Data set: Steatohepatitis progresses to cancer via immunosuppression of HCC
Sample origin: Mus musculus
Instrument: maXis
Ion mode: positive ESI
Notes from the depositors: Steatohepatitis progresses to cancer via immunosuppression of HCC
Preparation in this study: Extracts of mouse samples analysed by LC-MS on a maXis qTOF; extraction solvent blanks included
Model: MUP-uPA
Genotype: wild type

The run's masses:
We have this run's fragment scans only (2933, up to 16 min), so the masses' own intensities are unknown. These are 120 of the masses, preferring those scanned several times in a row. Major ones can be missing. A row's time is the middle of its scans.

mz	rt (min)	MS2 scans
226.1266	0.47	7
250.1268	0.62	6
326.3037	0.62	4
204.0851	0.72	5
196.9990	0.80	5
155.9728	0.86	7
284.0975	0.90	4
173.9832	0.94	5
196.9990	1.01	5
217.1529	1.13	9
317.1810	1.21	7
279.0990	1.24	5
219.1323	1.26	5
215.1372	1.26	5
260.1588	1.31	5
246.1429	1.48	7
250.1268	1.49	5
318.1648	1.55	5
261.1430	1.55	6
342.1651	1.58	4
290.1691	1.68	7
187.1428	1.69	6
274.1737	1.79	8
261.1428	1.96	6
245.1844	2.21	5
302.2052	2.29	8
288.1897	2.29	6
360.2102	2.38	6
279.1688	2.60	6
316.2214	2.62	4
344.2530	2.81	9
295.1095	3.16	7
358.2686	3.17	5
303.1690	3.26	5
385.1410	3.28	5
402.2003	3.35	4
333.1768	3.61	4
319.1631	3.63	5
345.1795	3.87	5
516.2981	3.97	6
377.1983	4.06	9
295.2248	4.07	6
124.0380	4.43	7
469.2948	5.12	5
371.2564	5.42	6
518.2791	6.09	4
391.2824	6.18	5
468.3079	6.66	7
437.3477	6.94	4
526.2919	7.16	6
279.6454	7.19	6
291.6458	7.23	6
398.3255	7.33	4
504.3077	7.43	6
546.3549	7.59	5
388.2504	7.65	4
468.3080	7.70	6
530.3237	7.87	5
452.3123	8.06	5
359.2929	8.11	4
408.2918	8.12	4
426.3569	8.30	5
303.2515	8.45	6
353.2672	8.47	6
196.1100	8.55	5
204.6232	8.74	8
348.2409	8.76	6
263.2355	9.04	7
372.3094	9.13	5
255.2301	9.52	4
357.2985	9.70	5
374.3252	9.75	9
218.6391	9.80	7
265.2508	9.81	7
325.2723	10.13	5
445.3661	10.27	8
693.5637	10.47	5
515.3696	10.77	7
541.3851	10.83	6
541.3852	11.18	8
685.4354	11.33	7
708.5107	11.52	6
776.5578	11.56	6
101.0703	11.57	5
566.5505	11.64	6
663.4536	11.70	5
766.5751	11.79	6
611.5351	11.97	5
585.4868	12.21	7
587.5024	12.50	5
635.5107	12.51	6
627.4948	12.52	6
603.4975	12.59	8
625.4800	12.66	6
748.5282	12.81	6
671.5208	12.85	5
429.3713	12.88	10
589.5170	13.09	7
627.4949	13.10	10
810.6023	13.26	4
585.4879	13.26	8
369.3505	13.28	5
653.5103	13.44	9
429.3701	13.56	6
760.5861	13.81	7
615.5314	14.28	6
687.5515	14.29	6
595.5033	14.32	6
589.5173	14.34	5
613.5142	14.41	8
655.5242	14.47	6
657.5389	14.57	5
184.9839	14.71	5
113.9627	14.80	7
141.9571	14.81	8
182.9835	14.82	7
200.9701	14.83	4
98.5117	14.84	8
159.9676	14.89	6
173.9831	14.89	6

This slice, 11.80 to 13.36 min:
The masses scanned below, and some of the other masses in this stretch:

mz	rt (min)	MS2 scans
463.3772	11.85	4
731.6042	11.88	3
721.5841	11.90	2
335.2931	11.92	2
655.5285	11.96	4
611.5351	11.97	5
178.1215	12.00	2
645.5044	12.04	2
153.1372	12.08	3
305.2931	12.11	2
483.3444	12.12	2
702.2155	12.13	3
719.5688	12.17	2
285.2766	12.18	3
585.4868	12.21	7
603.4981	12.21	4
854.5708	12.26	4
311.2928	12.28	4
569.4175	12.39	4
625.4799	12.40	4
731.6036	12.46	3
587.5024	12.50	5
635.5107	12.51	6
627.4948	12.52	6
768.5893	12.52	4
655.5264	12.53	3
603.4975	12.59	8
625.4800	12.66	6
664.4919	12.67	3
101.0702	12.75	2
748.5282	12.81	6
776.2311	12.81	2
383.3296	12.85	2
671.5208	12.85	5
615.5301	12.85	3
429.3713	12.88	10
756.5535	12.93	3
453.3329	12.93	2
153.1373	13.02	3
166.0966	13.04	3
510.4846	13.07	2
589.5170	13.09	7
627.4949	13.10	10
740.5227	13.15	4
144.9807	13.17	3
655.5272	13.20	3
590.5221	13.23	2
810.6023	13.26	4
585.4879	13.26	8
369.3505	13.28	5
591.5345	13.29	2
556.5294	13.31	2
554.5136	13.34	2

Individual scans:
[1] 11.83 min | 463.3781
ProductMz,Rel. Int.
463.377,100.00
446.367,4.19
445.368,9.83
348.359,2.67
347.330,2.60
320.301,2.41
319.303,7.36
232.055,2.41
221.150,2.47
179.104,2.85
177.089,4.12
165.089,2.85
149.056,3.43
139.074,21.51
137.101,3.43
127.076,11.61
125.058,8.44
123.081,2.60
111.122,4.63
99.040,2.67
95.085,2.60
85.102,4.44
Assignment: C29H51O4+; most likely C29H50O4 as [M+H]+. No structure assigned. This scan alone may not settle the call.
Assigned peaks: 85.102 C6H13+; 95.085 C7H11+; 125.058 C7H9O2+; 139.074 C8H11O2+; 165.089 C10H13O2+; 177.089 C11H13O2+; 179.104 C11H15O2+; 221.150 C14H21O2+; 347.330 C24H43O+; 445.368 C29H49O3+; 463.377 precursor
Candidates for C29H50O4 [M+H]+, with the chance of each: CC(=O)C12OC(C)(CCCC(C)CCCC(C)CCCC(C)C)CCC1(O)C(=O)C(C)=C2C, p=17%; Alpha-Tocospiro A, CC(=O)C1(O)C(C)=C(C)C(=O)C12CCC(C)(CCCC(C)CCCC(C)CCCC(C)C)O2, p=17%; CC1=C(C)C(=O)C2(C)OC(C)(CCCC(C)CCCC(C)CCCC(C)C)CCC2(O)C1=O, p=6%; CC1=C2CCC(C)(CCCC(C)CCCC(C)CCCC(C)C)OC23OC3(C)C(C)(O)C1=O, p=3%; CC1=C(C)C(=O)C2(CCC(C)(O)CCCC(C)CCCC(C)CCCC(C)C)OC2(C)C1=O, p=3%; none of these, p=54%

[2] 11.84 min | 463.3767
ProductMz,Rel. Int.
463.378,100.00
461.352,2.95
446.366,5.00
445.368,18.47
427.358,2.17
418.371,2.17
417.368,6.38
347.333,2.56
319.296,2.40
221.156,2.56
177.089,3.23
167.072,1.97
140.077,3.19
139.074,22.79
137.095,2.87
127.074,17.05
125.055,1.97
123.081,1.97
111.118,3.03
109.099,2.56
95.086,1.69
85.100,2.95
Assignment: Best ion formula, uncertain: C29H51O4+.
Assigned peaks: 85.100 C6H13+; 111.118 C8H15+; 123.081 C8H11O+; 127.074 C7H11O2+; 137.095 C9H13O+; 139.074 C8H11O2+; 177.089 C11H13O2+; 319.296 C22H39O+; 417.368 C28H49O2+; 445.368 C29H49O3+; 463.378 precursor

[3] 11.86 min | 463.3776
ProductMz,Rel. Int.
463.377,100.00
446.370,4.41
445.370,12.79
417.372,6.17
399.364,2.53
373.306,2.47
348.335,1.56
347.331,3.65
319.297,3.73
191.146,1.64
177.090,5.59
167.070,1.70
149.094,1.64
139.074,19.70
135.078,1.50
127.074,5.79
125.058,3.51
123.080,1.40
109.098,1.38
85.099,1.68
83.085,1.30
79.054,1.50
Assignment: C29H51O4+; most likely C29H50O4 as [M+H]+. No structure assigned.
Assigned peaks: 79.054 C6H7+; 83.085 C6H11+; 85.099 C6H13+; 123.080 C8H11O+; 125.058 C7H9O2+; 127.074 C7H11O2+; 135.078 C9H11O+; 139.074 C8H11O2+; 149.094 C10H13O+; 167.070 C9H11O3+; 177.090 C11H13O2+; 319.297 C22H39O+; 347.331 C24H43O+; 373.306 C25H41O2+; 417.372 C28H49O2+; 463.377 precursor
Candidates for C29H50O4 [M+H]+, with the chance of each: Alpha-Tocospiro A, CC(=O)C1(O)C(C)=C(C)C(=O)C12CCC(C)(CCCC(C)CCCC(C)CCCC(C)C)O2, p=15%; CC(=O)C12OC(C)(CCCC(C)CCCC(C)CCCC(C)C)CCC1(O)C(=O)C(C)=C2C, p=9%; CC1=C(CCC(C)(O)CCCC(C)CCCC(C)CCCC(C)C)C(=O)C2(C)OC2(C)C1=O, p=5%; CC1=C(C)C(=O)C2(C)OC(C)(CCCC(C)CCCC(C)CCCC(C)C)CCC2(O)C1=O, p=4%; CC1=C(C)C(=O)C2(CCC(C)(O)CCCC(C)CCCC(C)CCCC(C)C)OC2(C)C1=O, p=4%; none of these, p=63%

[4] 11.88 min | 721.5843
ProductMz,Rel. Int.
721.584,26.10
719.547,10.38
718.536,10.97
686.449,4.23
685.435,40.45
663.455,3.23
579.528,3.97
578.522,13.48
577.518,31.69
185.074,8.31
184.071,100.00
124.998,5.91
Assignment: A weak lead: SM 34:0;O3, C39H81N2O7P, [M+H]+. This scan alone may not settle the call.
Assigned peaks: 184.071 C5H15NO4P+; 721.584 precursor

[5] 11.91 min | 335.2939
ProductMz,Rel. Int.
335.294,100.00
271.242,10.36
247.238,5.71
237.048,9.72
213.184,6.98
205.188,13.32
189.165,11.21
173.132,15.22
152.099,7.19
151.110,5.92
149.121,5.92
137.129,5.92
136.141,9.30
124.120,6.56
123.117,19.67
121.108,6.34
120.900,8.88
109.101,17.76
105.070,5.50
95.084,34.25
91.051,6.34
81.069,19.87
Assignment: A weak lead: FA 20:3 ethyl ester, C22H38O2, [M+H]+.

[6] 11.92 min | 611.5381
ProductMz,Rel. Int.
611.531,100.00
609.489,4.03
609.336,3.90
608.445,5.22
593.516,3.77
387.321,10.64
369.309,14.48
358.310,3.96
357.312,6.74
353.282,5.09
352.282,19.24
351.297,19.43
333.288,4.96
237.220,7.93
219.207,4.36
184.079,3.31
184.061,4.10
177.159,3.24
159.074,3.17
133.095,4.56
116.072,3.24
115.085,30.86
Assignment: Likely NAOrn 15:0/16:0, CCCCCCCCCCCCCCC(=O)OC(CCCCCCCC)CCCCCCC(=O)NC(CCCN)C(=O)O or a close isomer (C36H70N2O5, [M+H]+). Likely class: Carboxylic acids and derivatives.
Assigned peaks: 115.085 C5H11N2O+; 133.095 C5H13N2O2+; 177.159 C8H21N2O2+; 184.061 C8H10NO4+; 237.220 C16H29O+; 333.288 C21H37N2O+; 351.297 C21H39N2O2+; 352.282 C21H38NO3+; 357.312 C20H41N2O3+; 369.309 C21H41N2O3+; 387.321 C21H43N2O4+; 593.516 C36H69N2O4+; 611.531 precursor
Candidates for C36H70N2O5 [M+H]+, with the chance of each: NAOrn 15:0/16:0, CCCCCCCCCCCCCCC(=O)OC(CCCCCCCC)CCCCCCC(=O)NC(CCCN)C(=O)O, p=14%; none of these, p=86%

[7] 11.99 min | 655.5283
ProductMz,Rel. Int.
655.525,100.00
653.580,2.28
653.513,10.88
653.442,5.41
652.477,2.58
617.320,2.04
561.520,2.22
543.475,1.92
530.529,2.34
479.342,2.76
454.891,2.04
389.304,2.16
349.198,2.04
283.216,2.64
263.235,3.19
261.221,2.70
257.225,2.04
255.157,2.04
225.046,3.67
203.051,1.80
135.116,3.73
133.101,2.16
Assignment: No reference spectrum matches. No formula scored well. Low-mass fragments fit 135.116 C10H15+, 133.101 C10H13+.

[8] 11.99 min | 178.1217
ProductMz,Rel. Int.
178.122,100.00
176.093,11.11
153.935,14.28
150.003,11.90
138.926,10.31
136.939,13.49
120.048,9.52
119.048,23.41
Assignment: The ion is C11H16NO+. This scan alone may not settle the call.

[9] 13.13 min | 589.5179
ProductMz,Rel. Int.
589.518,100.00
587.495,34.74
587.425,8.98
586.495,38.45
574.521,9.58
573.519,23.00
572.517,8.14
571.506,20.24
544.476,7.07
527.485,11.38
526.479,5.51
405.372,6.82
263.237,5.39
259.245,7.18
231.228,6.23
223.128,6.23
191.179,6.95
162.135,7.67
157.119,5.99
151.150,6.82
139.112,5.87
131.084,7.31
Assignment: Best ion formula, uncertain: C38H69O4+. This scan alone may not settle the call.

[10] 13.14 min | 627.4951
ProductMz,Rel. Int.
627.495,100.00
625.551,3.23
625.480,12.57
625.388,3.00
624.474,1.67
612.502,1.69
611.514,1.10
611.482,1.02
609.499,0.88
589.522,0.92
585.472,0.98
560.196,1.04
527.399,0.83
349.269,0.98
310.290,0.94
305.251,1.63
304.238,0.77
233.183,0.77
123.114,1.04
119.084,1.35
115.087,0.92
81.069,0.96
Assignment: Best ion formula, uncertain: C40H67O5+. This scan alone may not settle the call.

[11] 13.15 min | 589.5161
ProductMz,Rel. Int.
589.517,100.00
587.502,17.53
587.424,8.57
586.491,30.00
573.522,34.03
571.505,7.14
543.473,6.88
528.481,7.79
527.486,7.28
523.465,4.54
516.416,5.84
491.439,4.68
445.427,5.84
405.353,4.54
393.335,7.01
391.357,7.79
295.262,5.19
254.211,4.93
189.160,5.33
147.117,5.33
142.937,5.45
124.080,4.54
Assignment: Best ion formula, uncertain: C38H69O4+. This scan alone may not settle the call.

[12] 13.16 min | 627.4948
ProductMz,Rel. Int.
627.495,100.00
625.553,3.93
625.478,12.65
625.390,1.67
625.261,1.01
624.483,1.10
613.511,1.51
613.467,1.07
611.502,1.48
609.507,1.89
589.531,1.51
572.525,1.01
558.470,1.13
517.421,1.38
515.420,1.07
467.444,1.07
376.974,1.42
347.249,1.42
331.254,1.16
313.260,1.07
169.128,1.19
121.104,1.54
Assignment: Best ion formula, uncertain: C40H67O5+. This scan alone may not settle the call.

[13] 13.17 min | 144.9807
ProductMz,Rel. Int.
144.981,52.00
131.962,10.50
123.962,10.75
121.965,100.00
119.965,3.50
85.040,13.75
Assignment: Reads as inorganic or metal-containing ion.

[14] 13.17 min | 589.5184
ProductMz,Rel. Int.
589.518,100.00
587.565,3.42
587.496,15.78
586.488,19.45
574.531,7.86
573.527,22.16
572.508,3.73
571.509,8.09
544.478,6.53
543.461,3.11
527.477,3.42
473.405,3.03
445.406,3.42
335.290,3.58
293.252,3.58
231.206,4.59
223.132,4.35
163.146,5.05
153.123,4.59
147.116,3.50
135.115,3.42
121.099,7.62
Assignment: Best ion formula, uncertain: C38H69O4+.

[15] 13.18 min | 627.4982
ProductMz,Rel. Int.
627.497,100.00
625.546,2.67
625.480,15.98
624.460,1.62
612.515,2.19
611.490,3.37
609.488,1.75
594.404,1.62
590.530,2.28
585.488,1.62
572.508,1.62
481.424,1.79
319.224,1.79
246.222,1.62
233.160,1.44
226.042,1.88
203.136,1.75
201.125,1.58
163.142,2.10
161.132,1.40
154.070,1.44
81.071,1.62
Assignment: Best ion formula, uncertain: C40H67O5+. This scan alone may not settle the call.

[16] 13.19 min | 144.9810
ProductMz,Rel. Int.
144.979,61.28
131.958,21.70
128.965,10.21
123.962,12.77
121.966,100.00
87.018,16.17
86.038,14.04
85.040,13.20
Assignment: Reads as inorganic or metal-containing ion. This scan alone may not settle the call.

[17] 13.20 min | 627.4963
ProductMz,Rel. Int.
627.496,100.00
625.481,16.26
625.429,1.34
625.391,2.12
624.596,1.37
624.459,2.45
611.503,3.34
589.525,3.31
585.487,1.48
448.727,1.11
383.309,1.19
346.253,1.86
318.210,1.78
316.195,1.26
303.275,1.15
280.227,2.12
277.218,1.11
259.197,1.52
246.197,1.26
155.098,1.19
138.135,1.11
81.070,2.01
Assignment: Best ion formula, uncertain: C40H67O5+. This scan alone may not settle the call.

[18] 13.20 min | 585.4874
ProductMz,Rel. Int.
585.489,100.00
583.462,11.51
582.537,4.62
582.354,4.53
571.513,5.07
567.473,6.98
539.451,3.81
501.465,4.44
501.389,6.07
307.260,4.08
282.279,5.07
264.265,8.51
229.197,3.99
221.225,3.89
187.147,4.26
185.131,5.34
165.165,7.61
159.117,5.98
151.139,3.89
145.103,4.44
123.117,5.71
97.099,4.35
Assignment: Best ion formula, uncertain: C38H65O4+.

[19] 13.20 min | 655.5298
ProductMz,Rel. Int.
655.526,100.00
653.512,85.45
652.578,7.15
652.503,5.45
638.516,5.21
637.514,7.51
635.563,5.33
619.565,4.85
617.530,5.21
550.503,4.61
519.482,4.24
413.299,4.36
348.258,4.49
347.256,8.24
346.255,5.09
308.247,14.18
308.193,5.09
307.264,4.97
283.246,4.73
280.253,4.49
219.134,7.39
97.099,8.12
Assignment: Best ion formula, uncertain: C37H71N2O7+. This scan alone may not settle the call.

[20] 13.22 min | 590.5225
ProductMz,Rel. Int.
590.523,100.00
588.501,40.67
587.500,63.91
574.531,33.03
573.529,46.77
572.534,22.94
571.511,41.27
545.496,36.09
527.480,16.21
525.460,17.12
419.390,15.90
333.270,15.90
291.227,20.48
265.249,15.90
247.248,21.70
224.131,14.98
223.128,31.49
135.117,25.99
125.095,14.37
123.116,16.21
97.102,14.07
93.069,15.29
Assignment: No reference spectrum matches. No formula scored well. Losses from the precursor: CH3NO to 545.496. Low-mass fragments fit 135.117 C10H15+, 97.102 C7H13+, 93.069 C7H9+.

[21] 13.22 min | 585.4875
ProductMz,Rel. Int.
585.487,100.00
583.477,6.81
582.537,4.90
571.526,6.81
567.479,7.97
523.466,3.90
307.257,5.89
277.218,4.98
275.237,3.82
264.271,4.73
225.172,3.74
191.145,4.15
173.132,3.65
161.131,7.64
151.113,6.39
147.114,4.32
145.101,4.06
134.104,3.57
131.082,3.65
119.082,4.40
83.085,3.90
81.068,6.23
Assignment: Best ion formula, uncertain: C38H65O4+.

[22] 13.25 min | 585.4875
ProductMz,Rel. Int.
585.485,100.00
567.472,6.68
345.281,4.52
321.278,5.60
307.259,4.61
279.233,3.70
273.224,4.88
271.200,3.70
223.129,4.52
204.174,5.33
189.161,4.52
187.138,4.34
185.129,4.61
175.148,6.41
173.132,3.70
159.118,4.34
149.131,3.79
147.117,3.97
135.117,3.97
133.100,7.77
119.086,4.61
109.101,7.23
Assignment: Best ion formula, uncertain: C38H65O4+.

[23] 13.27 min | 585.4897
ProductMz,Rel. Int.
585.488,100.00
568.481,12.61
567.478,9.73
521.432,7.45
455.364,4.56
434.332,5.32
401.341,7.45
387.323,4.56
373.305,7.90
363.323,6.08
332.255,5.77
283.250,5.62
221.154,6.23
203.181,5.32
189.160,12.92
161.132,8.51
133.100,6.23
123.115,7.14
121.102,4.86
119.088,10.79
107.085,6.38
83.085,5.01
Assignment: Best ion formula, uncertain: C38H65O4+. This scan alone may not settle the call.
Assigned peaks: 83.085 C6H11+; 107.085 C8H11+; 121.102 C9H13+; 123.115 C9H15+; 133.100 C10H13+; 161.132 C12H17+; 221.154 C14H21O2+; 363.323 C24H43O2+; 373.305 C25H41O2+; 387.323 C26H43O2+; 401.341 C27H45O2+; 521.432 C36H57O2+; 567.478 C38H63O3+; 585.488 precursor

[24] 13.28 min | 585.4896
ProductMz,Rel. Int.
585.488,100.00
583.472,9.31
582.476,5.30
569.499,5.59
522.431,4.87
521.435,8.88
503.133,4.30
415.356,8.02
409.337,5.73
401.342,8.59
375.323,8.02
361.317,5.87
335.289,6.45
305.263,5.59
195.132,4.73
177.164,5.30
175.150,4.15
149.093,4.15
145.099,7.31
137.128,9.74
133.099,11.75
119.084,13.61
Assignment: Best ion formula, uncertain: C38H65O4+. This scan alone may not settle the call.

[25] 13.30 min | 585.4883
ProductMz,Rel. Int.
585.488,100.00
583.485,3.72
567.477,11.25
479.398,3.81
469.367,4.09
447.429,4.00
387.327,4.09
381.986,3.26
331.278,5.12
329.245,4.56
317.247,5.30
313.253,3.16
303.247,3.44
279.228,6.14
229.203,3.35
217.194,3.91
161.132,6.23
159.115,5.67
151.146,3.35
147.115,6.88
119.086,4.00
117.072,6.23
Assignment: Best ion formula, uncertain: C38H65O4+.
Assigned peaks: 119.086 C9H11+; 147.115 C11H15+; 151.146 C11H19+; 159.115 C12H15+; 161.132 C12H17+; 217.194 C16H25+; 279.228 C18H31O2+; 313.253 C22H33O+; 317.247 C21H33O2+; 329.245 C22H33O2+; 387.327 C26H43O2+; 469.367 C31H49O3+; 567.477 C38H63O3+; 585.488 precursor

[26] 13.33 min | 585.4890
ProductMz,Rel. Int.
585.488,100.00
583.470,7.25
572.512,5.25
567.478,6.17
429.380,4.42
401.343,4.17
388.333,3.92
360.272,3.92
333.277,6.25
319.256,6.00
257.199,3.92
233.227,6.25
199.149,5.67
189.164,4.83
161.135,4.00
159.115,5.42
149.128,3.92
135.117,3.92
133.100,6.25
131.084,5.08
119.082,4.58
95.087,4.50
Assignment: Best ion formula, uncertain: C38H65O4+. This scan alone may not settle the call.

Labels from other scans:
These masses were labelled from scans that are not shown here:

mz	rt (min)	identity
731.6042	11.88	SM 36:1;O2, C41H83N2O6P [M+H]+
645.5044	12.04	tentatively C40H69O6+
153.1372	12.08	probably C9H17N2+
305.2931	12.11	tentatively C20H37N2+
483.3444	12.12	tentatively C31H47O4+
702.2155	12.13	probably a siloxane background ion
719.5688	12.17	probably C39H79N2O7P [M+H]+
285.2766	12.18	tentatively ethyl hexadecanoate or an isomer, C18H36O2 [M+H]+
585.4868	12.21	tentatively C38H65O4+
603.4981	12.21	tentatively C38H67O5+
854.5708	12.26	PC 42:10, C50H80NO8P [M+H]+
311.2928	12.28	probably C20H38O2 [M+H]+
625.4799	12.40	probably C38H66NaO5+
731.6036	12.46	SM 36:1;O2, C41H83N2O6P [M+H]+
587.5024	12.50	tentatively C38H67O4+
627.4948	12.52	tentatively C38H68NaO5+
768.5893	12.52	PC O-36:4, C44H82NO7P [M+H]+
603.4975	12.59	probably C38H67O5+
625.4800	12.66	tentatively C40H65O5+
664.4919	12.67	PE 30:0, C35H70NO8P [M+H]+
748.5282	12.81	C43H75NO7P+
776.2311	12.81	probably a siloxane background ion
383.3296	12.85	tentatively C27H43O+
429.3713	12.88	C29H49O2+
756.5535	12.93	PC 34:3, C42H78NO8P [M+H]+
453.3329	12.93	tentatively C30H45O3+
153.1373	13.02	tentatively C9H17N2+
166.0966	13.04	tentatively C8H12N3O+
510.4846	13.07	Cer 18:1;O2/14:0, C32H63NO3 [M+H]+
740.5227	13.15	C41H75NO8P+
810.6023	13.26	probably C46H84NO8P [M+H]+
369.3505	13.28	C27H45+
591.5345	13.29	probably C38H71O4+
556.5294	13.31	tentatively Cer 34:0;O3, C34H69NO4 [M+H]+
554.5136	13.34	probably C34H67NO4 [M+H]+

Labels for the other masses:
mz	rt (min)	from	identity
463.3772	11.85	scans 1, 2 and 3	probably C29H50O4 [M+H]+
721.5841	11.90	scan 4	tentatively SM 34:0;O3, C39H81N2O7P [M+H]+
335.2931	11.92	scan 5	tentatively FA 20:3 ethyl ester, C22H38O2 [M+H]+
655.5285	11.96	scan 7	no label
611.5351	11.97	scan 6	likely NAOrn 15:0/16:0 or an isomer, C36H70N2O5 [M+H]+
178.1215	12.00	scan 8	probably C11H16NO+
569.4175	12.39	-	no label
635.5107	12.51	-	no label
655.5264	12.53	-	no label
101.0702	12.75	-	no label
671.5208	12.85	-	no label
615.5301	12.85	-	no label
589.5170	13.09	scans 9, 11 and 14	tentatively C38H69O4+
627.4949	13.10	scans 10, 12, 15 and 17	tentatively C40H67O5+
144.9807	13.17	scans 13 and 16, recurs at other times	probably an inorganic or metal-containing ion (perhaps background, or a peak's tail)
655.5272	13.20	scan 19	tentatively C37H71N2O7+
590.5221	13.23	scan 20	no label
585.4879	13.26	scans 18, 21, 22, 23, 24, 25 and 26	tentatively C38H65O4+